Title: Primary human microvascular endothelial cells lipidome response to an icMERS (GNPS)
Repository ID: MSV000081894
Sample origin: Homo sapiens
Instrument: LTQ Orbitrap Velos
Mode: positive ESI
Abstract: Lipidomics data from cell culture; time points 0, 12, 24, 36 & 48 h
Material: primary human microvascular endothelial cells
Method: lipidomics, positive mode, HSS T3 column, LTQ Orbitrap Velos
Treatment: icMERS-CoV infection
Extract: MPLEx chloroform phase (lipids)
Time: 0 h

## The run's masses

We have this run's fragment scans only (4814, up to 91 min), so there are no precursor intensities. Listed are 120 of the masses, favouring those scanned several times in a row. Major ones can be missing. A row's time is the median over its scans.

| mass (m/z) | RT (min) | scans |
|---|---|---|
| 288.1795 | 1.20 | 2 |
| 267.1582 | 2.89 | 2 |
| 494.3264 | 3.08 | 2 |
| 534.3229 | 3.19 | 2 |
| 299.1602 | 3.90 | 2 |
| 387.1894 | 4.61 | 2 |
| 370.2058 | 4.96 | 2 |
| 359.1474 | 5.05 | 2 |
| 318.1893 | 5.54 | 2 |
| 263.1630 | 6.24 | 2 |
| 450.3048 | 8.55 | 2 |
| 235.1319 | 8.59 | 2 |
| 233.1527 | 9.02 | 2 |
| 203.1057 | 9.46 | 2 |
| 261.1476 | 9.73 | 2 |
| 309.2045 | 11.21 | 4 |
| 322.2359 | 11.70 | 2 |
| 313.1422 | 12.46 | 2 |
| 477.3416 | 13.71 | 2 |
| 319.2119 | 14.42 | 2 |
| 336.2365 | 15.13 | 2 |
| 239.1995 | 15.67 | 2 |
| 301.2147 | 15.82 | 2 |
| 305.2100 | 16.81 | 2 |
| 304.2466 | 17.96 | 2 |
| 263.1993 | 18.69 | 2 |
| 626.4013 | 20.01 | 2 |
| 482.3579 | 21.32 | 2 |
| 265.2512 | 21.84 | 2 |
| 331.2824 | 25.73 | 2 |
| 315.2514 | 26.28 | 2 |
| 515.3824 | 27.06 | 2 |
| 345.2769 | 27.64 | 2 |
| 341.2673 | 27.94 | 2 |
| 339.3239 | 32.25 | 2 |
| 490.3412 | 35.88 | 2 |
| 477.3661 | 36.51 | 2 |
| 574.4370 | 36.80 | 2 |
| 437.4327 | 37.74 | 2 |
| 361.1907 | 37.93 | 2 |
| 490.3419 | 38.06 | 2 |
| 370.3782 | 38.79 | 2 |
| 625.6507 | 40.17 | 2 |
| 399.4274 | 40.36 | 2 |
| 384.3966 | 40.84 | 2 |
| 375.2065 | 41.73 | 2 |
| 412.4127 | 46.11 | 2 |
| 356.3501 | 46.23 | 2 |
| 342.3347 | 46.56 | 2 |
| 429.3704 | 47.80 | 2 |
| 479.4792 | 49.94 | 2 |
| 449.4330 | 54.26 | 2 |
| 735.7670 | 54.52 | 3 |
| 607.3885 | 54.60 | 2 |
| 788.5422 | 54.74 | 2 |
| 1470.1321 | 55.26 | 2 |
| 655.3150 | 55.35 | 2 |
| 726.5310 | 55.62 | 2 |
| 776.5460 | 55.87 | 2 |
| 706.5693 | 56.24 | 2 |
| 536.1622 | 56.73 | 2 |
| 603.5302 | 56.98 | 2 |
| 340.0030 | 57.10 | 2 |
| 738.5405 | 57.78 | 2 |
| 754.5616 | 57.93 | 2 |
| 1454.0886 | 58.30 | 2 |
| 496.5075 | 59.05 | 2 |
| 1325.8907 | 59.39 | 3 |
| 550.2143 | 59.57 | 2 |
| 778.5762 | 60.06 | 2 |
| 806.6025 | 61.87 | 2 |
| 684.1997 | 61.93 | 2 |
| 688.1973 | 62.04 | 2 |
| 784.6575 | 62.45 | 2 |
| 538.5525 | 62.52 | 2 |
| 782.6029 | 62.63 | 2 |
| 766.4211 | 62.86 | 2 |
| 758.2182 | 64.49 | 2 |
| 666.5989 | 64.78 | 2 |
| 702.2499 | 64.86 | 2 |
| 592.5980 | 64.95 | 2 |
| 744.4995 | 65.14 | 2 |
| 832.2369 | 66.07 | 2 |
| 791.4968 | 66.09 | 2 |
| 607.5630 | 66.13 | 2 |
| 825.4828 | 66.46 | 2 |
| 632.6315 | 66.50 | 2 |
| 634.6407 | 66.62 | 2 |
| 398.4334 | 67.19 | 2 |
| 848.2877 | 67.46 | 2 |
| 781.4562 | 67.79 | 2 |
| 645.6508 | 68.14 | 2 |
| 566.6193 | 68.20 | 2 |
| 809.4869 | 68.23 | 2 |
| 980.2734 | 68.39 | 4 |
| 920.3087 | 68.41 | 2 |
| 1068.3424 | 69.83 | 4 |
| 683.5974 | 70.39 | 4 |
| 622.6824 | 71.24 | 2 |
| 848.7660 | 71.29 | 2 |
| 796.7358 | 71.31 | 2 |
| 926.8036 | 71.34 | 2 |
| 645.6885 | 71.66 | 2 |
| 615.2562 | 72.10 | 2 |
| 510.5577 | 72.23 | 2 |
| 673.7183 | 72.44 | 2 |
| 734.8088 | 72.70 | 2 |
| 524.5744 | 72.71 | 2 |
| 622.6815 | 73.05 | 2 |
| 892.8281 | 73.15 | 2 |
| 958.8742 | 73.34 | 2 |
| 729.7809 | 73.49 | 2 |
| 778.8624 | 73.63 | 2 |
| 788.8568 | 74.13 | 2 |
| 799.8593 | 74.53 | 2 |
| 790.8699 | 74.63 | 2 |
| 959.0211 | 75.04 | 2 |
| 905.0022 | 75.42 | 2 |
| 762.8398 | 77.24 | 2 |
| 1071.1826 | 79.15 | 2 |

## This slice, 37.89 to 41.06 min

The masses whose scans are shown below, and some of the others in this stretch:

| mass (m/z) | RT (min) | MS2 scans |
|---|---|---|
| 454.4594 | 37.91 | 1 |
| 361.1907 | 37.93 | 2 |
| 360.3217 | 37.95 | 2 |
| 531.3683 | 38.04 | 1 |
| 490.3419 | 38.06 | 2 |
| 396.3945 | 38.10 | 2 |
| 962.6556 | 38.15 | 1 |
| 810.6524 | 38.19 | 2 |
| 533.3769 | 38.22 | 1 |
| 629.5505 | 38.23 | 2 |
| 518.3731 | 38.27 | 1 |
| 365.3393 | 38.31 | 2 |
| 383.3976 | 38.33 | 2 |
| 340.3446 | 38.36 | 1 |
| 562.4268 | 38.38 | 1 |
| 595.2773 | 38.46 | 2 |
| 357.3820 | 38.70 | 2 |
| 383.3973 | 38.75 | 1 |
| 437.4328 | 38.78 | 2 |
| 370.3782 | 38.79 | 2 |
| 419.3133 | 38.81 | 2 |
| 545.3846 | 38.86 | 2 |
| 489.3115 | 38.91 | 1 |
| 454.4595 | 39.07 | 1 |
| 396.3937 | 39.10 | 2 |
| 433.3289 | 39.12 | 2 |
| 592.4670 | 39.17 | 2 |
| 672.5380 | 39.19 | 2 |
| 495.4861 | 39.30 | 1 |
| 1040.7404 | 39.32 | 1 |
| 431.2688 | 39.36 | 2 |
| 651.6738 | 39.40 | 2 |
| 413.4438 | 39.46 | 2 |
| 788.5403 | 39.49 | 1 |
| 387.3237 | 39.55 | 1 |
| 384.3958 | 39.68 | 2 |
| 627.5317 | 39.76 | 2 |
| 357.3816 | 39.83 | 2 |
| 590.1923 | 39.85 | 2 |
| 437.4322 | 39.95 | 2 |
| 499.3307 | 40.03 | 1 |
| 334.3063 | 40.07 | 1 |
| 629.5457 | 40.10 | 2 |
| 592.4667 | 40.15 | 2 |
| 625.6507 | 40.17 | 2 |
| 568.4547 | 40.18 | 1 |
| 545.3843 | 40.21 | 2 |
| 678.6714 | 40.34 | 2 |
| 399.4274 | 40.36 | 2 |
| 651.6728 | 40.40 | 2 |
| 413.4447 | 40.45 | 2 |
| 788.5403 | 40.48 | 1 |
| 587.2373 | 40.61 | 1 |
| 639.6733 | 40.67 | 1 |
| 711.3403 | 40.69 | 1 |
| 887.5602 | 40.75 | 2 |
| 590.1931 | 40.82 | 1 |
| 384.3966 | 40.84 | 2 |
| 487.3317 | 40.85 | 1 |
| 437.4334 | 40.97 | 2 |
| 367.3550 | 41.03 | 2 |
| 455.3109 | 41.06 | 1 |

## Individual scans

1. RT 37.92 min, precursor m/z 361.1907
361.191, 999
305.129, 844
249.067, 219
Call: Ion C21H30O3P+, likely [M+H]+ of C21H29O3P; structure open. Estimated probability 0.70. Likely class: Benzene and substituted derivatives.
Ranked candidates for C21H29O3P [M+H]+:
  CC(C)(C)c1ccc(OP(C)(=O)Oc2ccc(C(C)(C)C)cc2)cc1 (20%)
  CC(C)(C)c1ccccc1OP(C)(=O)Oc1ccccc1C(C)(C)C (in silico) (4%)
  not listed (76%)
Peak formulas, by exact mass:
  361.191: C21H30O3P+ (precursor)
  305.129: C17H22O3P+ (loss of C4H8)
  249.067: C13H14O3P+ (loss of C8H16)

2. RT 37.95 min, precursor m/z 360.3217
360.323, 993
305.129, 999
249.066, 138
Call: The ion is C22H43NNaO+. This ion alone may not settle the call. Some main peaks are unassigned, so the spectrum may be mixed.

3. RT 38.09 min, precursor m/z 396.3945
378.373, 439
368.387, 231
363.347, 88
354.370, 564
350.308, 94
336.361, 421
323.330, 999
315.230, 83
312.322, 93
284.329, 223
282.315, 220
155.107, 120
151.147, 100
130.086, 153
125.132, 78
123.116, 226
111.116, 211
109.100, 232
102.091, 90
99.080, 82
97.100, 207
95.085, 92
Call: Small ions: 155.107 C9H15O2+, 151.147 C11H19+, 130.086 C6H12NO2+, 125.132 C9H17+, 123.116 C9H15+, 111.116 C8H15+, 109.100 C8H13+, 97.100 C7H13+, 95.085 C7H11+. No confident formula. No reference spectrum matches.

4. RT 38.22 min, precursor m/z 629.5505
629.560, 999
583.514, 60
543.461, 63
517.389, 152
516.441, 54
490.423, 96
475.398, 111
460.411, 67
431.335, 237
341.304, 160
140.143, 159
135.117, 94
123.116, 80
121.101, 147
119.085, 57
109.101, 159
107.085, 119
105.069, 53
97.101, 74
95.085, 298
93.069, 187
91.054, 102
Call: Small ions: 140.143 C9H18N+, 135.117 C10H15+, 123.116 C9H15+, 121.101 C9H13+, 119.085 C9H11+, 109.101 C8H13+, 107.085 C8H11+, 105.069 C8H9+, 97.101 C7H13+, 95.085 C7H11+, 93.069 C7H9+, 91.054 C7H7+. No confident formula. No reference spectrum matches.

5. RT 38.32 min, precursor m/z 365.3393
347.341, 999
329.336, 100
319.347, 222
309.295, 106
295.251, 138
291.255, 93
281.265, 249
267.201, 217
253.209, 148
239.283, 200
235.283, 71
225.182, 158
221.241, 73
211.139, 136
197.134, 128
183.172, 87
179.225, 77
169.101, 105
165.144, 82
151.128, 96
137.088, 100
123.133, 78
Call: The ion is C24H45O2+. This scan alone may not settle the call. Some main peaks are unassigned, so the spectrum may be mixed.

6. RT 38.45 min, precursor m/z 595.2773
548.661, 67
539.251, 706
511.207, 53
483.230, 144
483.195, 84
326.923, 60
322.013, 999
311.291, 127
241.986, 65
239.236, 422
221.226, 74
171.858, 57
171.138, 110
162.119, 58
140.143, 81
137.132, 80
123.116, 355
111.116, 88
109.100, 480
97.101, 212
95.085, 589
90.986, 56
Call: Small ions: 171.138 C10H19O2+, 140.143 C9H18N+, 137.132 C10H17+, 123.116 C9H15+, 111.116 C8H15+, 109.100 C8H13+, 97.101 C7H13+, 95.085 C7H11+. Formula candidates: C36H39N2O6+, score 0.12. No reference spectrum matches.

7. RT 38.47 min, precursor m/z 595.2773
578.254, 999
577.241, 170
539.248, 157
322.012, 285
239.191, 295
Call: Formula candidates: C34H41F2N2O3S+, score 0.14. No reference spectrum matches.

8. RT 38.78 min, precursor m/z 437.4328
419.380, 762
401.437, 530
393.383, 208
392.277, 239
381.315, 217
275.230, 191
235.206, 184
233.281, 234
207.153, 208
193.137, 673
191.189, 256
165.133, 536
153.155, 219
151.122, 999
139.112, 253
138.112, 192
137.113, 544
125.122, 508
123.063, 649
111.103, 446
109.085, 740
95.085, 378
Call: The ion is C29H57O2+. This scan alone may not settle the call. Some main peaks are unassigned, so the spectrum may be mixed.

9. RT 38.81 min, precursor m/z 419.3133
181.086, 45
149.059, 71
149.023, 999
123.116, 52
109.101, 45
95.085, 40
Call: [M+H]+ of C26H42O4; a weak lead is Diisononyl phthalate, CC(C)CCCCCCOC(=O)c1ccccc1C(=O)OCCCCCCC(C)C or something close to it. Estimated probability 0.59. Likely class: Benzene and substituted derivatives.
Peak formulas, by exact mass:
  181.086: C10H13O3+
  149.059: C9H9O2+
  149.023: C8H5O3+
  123.116: C9H15+
  109.101: C8H13+

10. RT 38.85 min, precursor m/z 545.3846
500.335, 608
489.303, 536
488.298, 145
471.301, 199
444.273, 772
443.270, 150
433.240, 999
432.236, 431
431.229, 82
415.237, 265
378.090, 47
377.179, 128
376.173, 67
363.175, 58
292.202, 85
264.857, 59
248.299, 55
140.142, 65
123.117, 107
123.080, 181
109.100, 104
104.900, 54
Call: Small ions: 140.142 C9H18N+, 123.117 C9H15+, 123.080 C8H11O+. No confident formula. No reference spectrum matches.

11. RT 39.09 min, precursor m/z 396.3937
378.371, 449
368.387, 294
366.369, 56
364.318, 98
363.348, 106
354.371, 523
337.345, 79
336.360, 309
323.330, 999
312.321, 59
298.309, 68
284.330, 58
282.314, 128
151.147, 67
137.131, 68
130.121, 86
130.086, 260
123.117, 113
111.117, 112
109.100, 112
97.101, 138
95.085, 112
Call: Small ions: 151.147 C11H19+, 137.131 C10H17+, 130.086 C6H12NO2+, 123.117 C9H15+, 111.117 C8H15+, 109.100 C8H13+, 97.101 C7H13+, 95.085 C7H11+. No confident formula. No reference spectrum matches.

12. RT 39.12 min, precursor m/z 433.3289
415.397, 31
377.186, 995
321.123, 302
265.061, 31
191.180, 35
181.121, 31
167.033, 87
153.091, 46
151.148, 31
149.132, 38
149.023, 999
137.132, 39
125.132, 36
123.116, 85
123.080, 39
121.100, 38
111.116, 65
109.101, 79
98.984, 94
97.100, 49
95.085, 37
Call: Ion C27H45O4+, likely [M+H]+ of C27H44O4; structure open.

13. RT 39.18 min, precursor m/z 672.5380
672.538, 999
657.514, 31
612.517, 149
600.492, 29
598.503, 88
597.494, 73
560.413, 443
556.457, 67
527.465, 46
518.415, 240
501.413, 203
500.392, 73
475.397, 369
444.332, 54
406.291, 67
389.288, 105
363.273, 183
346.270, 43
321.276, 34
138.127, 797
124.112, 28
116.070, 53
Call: Tentative composition C38H74NO8+. This scan alone may not settle the call. Estimated probability 0.72.
Peak formulas, by exact mass:
  672.538: C38H74NO8+ (precursor)
  612.517: C36H70NO6+ (loss of C2H4O2)
  598.503: C35H68NO6+ (loss of C3H6O2)
  560.413: C30H58NO8+ (loss of C8H16)
  556.457: C32H62NO6+ (loss of C6H12O2)
  527.465: C32H63O5+ (loss of C6H11NO3)
  501.413: C29H57O6+ (loss of C9H17NO2)
  500.392: C28H54NO6+ (loss of C10H20O2)
  475.397: C27H55O6+ (loss of C11H19NO2)
  444.332: C24H46NO6+
  389.288: C21H41O6+
  363.273: C19H39O6+
  321.276: C21H37O2+
  138.127: C9H16N+
  116.070: C5H10NO2+

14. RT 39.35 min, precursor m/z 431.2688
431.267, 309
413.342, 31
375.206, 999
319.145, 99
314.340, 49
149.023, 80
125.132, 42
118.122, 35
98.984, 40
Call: Losses from the precursor: C4H8 to 375.206. Formula candidates: C26H40O3P+, score 0.24. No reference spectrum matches.

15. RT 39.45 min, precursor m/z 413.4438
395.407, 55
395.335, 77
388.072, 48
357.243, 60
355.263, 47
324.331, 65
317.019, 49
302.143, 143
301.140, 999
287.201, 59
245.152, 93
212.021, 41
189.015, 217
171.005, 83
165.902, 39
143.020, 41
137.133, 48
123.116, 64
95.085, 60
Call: Small ions: 123.116 C9H15+, 95.085 C7H11+. No confident formula. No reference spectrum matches.

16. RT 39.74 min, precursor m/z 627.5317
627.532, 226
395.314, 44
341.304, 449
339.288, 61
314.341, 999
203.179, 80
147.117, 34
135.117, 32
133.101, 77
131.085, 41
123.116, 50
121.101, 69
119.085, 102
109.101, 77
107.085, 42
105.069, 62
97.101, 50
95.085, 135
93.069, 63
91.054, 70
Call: The ion is C41H71O4+. Some main peaks are unassigned, so the spectrum may be mixed.

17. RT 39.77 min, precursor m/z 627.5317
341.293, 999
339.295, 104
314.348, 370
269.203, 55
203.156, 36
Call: The ion is C41H71O4+. This scan alone may not settle the call. Some main peaks are unassigned, so the spectrum may be mixed.

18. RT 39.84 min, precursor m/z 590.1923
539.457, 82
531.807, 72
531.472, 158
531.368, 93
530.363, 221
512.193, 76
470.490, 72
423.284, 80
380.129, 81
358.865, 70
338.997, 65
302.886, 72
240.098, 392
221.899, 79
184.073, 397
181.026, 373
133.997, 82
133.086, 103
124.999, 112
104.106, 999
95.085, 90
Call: Small ions: 133.086 C6H13O3+, 104.106 C5H14NO+, 95.085 C7H11+. No confident formula. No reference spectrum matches.

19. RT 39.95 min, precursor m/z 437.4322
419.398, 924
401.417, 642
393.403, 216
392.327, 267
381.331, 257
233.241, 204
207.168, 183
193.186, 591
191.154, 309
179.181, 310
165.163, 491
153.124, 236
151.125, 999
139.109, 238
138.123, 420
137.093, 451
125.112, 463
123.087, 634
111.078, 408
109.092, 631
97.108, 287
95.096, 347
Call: The ion is C29H57O2+. This scan alone may not settle the call. Some main peaks are unassigned, so the spectrum may be mixed.

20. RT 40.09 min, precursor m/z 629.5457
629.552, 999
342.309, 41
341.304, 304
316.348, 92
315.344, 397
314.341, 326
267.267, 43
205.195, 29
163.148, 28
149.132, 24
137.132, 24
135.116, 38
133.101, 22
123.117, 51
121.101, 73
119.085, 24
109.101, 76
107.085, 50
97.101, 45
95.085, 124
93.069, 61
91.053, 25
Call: Small ions: 163.148 C12H19+, 149.132 C11H17+, 137.132 C10H17+, 135.116 C10H15+, 133.101 C10H13+, 123.117 C9H15+, 121.101 C9H13+, 119.085 C9H11+, 109.101 C8H13+, 107.085 C8H11+, 97.101 C7H13+, 95.085 C7H11+, 93.069 C7H9+, 91.053 C7H7+. No confident formula. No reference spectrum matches.

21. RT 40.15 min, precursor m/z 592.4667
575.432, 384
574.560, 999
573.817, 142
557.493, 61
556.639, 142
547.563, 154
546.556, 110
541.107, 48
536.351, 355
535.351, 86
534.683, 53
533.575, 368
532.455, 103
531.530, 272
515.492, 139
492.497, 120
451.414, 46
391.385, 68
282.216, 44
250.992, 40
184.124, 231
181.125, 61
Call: The ion is C32H67NO6P+. This scan alone may not settle the call.

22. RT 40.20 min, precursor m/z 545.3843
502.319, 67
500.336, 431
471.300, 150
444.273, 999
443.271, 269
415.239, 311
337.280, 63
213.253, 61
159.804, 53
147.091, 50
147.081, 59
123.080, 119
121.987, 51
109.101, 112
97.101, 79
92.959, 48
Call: Small ions: 109.101 C8H13+, 97.101 C7H13+. No confident formula. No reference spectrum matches.

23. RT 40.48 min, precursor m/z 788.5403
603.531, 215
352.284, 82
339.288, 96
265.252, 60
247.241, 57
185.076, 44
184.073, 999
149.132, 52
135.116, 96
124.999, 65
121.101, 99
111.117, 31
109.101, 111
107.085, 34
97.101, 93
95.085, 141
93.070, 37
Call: Ion C42H79NO10P+, likely [M+H]+ of C42H78NO10P; structure open. Estimated probability 0.96. Likely class: Glycerophospholipids.
Peak formulas, by exact mass:
  603.531: C39H71O4+ (loss of C3H8NO6P)
  352.284: C21H38NO3+
  339.288: C21H39O3+
  265.252: C18H33O+
  247.241: C18H31+
  184.073: C5H15NO4P+
  149.132: C11H17+
  135.116: C10H15+
  124.999: C2H6O4P+
  121.101: C9H13+
  109.101: C8H13+
  97.101: C7H13+
  95.085: C7H11+

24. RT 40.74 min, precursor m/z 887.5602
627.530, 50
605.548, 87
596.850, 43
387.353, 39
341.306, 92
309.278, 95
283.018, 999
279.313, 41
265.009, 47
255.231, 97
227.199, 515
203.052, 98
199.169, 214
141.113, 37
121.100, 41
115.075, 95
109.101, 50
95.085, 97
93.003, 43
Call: Probably PI 36:1, C45H85O13P, as [M+Na]+. Estimated probability 0.82.
Peak formulas, by exact mass:
  341.306: C21H41O3+
  309.278: C20H37O2+
  283.018: C6H13NaO9P+
  255.231: C16H31O2+
  227.199: C14H27O2+
  203.052: C6H12NaO6+
  199.169: C12H23O2+
  121.100: C9H13+
  115.075: C6H11O2+
  109.101: C8H13+
  95.085: C7H11+

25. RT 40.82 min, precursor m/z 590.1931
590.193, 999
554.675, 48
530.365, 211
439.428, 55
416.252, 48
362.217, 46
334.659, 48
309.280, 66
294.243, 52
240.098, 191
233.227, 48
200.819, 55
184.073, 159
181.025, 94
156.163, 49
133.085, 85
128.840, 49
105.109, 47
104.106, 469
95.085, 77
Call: Small ions: 104.106 C5H14NO+, 95.085 C7H11+. No confident formula. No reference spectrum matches.

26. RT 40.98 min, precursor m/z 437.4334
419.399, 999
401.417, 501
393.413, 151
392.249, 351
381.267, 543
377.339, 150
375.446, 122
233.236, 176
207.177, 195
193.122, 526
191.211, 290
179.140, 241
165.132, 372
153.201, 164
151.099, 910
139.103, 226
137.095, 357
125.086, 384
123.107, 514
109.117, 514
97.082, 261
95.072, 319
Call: The ion is C29H57O2+. This scan alone may not settle the call. Some main peaks are unassigned, so the spectrum may be mixed.

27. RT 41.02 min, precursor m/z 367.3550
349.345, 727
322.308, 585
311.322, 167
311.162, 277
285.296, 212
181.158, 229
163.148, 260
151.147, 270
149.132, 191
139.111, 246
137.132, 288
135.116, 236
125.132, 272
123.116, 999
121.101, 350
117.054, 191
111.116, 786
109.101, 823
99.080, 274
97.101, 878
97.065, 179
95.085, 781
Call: Ion C24H47O2+, likely [M+H]+ of C24H46O2; structure open. This scan alone may not settle the call. Estimated probability 0.82.
Peak formulas, by exact mass:
  349.345: C24H45O+ (loss of H2O)
  181.158: C12H21O+ (loss of C12H26O)
  163.148: C12H19+
  151.147: C11H19+
  149.132: C11H17+
  139.111: C9H15O+
  137.132: C10H17+
  135.116: C10H15+
  125.132: C9H17+
  123.116: C9H15+
  121.101: C9H13+
  111.116: C8H15+
  109.101: C8H13+
  99.080: C6H11O+
  97.101: C7H13+
  97.065: C6H9O+
  95.085: C7H11+

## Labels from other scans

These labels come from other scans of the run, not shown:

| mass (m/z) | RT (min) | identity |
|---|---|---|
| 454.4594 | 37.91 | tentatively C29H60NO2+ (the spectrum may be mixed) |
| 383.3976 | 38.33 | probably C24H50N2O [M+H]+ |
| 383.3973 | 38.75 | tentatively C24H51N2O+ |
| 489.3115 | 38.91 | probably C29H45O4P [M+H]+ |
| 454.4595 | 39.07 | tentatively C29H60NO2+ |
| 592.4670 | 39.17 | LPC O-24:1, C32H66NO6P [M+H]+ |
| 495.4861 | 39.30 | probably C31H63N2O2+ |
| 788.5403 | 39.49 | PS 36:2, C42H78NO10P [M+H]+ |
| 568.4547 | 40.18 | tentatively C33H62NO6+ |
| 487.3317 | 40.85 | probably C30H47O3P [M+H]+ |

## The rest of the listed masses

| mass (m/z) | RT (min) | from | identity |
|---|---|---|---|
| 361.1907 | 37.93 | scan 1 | probably C21H29O3P [M+H]+ |
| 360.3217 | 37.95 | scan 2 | probably C22H43NNaO+ (the spectrum may be mixed) |
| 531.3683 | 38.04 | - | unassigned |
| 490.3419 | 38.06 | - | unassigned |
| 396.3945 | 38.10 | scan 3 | unassigned |
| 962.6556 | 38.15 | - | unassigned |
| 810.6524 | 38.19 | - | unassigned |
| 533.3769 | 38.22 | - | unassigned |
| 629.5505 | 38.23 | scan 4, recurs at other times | unassigned (perhaps background, or a peak's tail) |
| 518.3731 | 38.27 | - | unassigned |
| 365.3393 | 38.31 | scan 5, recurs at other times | probably C24H45O2+ (the spectrum may be mixed) (perhaps background, or a peak's tail) |
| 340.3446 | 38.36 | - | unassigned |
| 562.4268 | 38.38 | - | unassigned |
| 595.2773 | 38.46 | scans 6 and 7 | unassigned |
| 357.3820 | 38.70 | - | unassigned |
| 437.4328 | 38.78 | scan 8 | probably C29H57O2+ (the spectrum may be mixed) |
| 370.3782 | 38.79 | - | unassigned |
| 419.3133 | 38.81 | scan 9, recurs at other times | tentatively Diisononyl phthalate or an isomer, C26H42O4 [M+H]+, usually a lab contaminant (perhaps background, or a peak's tail) |
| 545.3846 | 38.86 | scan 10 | unassigned |
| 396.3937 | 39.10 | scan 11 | unassigned |
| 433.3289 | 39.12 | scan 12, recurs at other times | probably C27H44O4 [M+H]+ (perhaps background, or a peak's tail) |
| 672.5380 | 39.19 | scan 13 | tentatively C38H74NO8+ |
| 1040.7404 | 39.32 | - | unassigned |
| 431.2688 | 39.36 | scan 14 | unassigned |
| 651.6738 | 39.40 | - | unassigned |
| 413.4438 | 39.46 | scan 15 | unassigned |
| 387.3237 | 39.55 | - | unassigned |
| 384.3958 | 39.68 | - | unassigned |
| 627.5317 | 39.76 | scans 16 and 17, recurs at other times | probably C41H71O4+ (the spectrum may be mixed) (perhaps background, or a peak's tail) |
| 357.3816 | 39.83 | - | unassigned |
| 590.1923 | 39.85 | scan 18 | unassigned |
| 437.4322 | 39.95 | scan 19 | probably C29H57O2+ (the spectrum may be mixed) |
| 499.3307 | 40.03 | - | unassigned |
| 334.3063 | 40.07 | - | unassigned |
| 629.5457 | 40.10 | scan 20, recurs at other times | unassigned (perhaps background, or a peak's tail) |
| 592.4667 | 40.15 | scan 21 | probably C32H67NO6P+ |
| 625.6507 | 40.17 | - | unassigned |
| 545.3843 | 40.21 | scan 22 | unassigned |
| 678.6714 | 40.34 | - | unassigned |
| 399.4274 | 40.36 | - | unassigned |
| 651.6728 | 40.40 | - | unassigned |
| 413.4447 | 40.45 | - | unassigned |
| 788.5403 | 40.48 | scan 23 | probably C42H78NO10P [M+H]+ |
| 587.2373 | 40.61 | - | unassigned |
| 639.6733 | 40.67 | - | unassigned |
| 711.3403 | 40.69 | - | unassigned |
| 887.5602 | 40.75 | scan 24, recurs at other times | likely PI 36:1, C45H85O13P [M+Na]+ (perhaps background, or a peak's tail) |
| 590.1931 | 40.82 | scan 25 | unassigned |
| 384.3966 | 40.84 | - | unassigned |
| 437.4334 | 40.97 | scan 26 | probably C29H57O2+ (the spectrum may be mixed) |
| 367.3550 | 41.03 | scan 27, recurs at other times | probably C24H46O2 [M+H]+ (perhaps background, or a peak's tail) |
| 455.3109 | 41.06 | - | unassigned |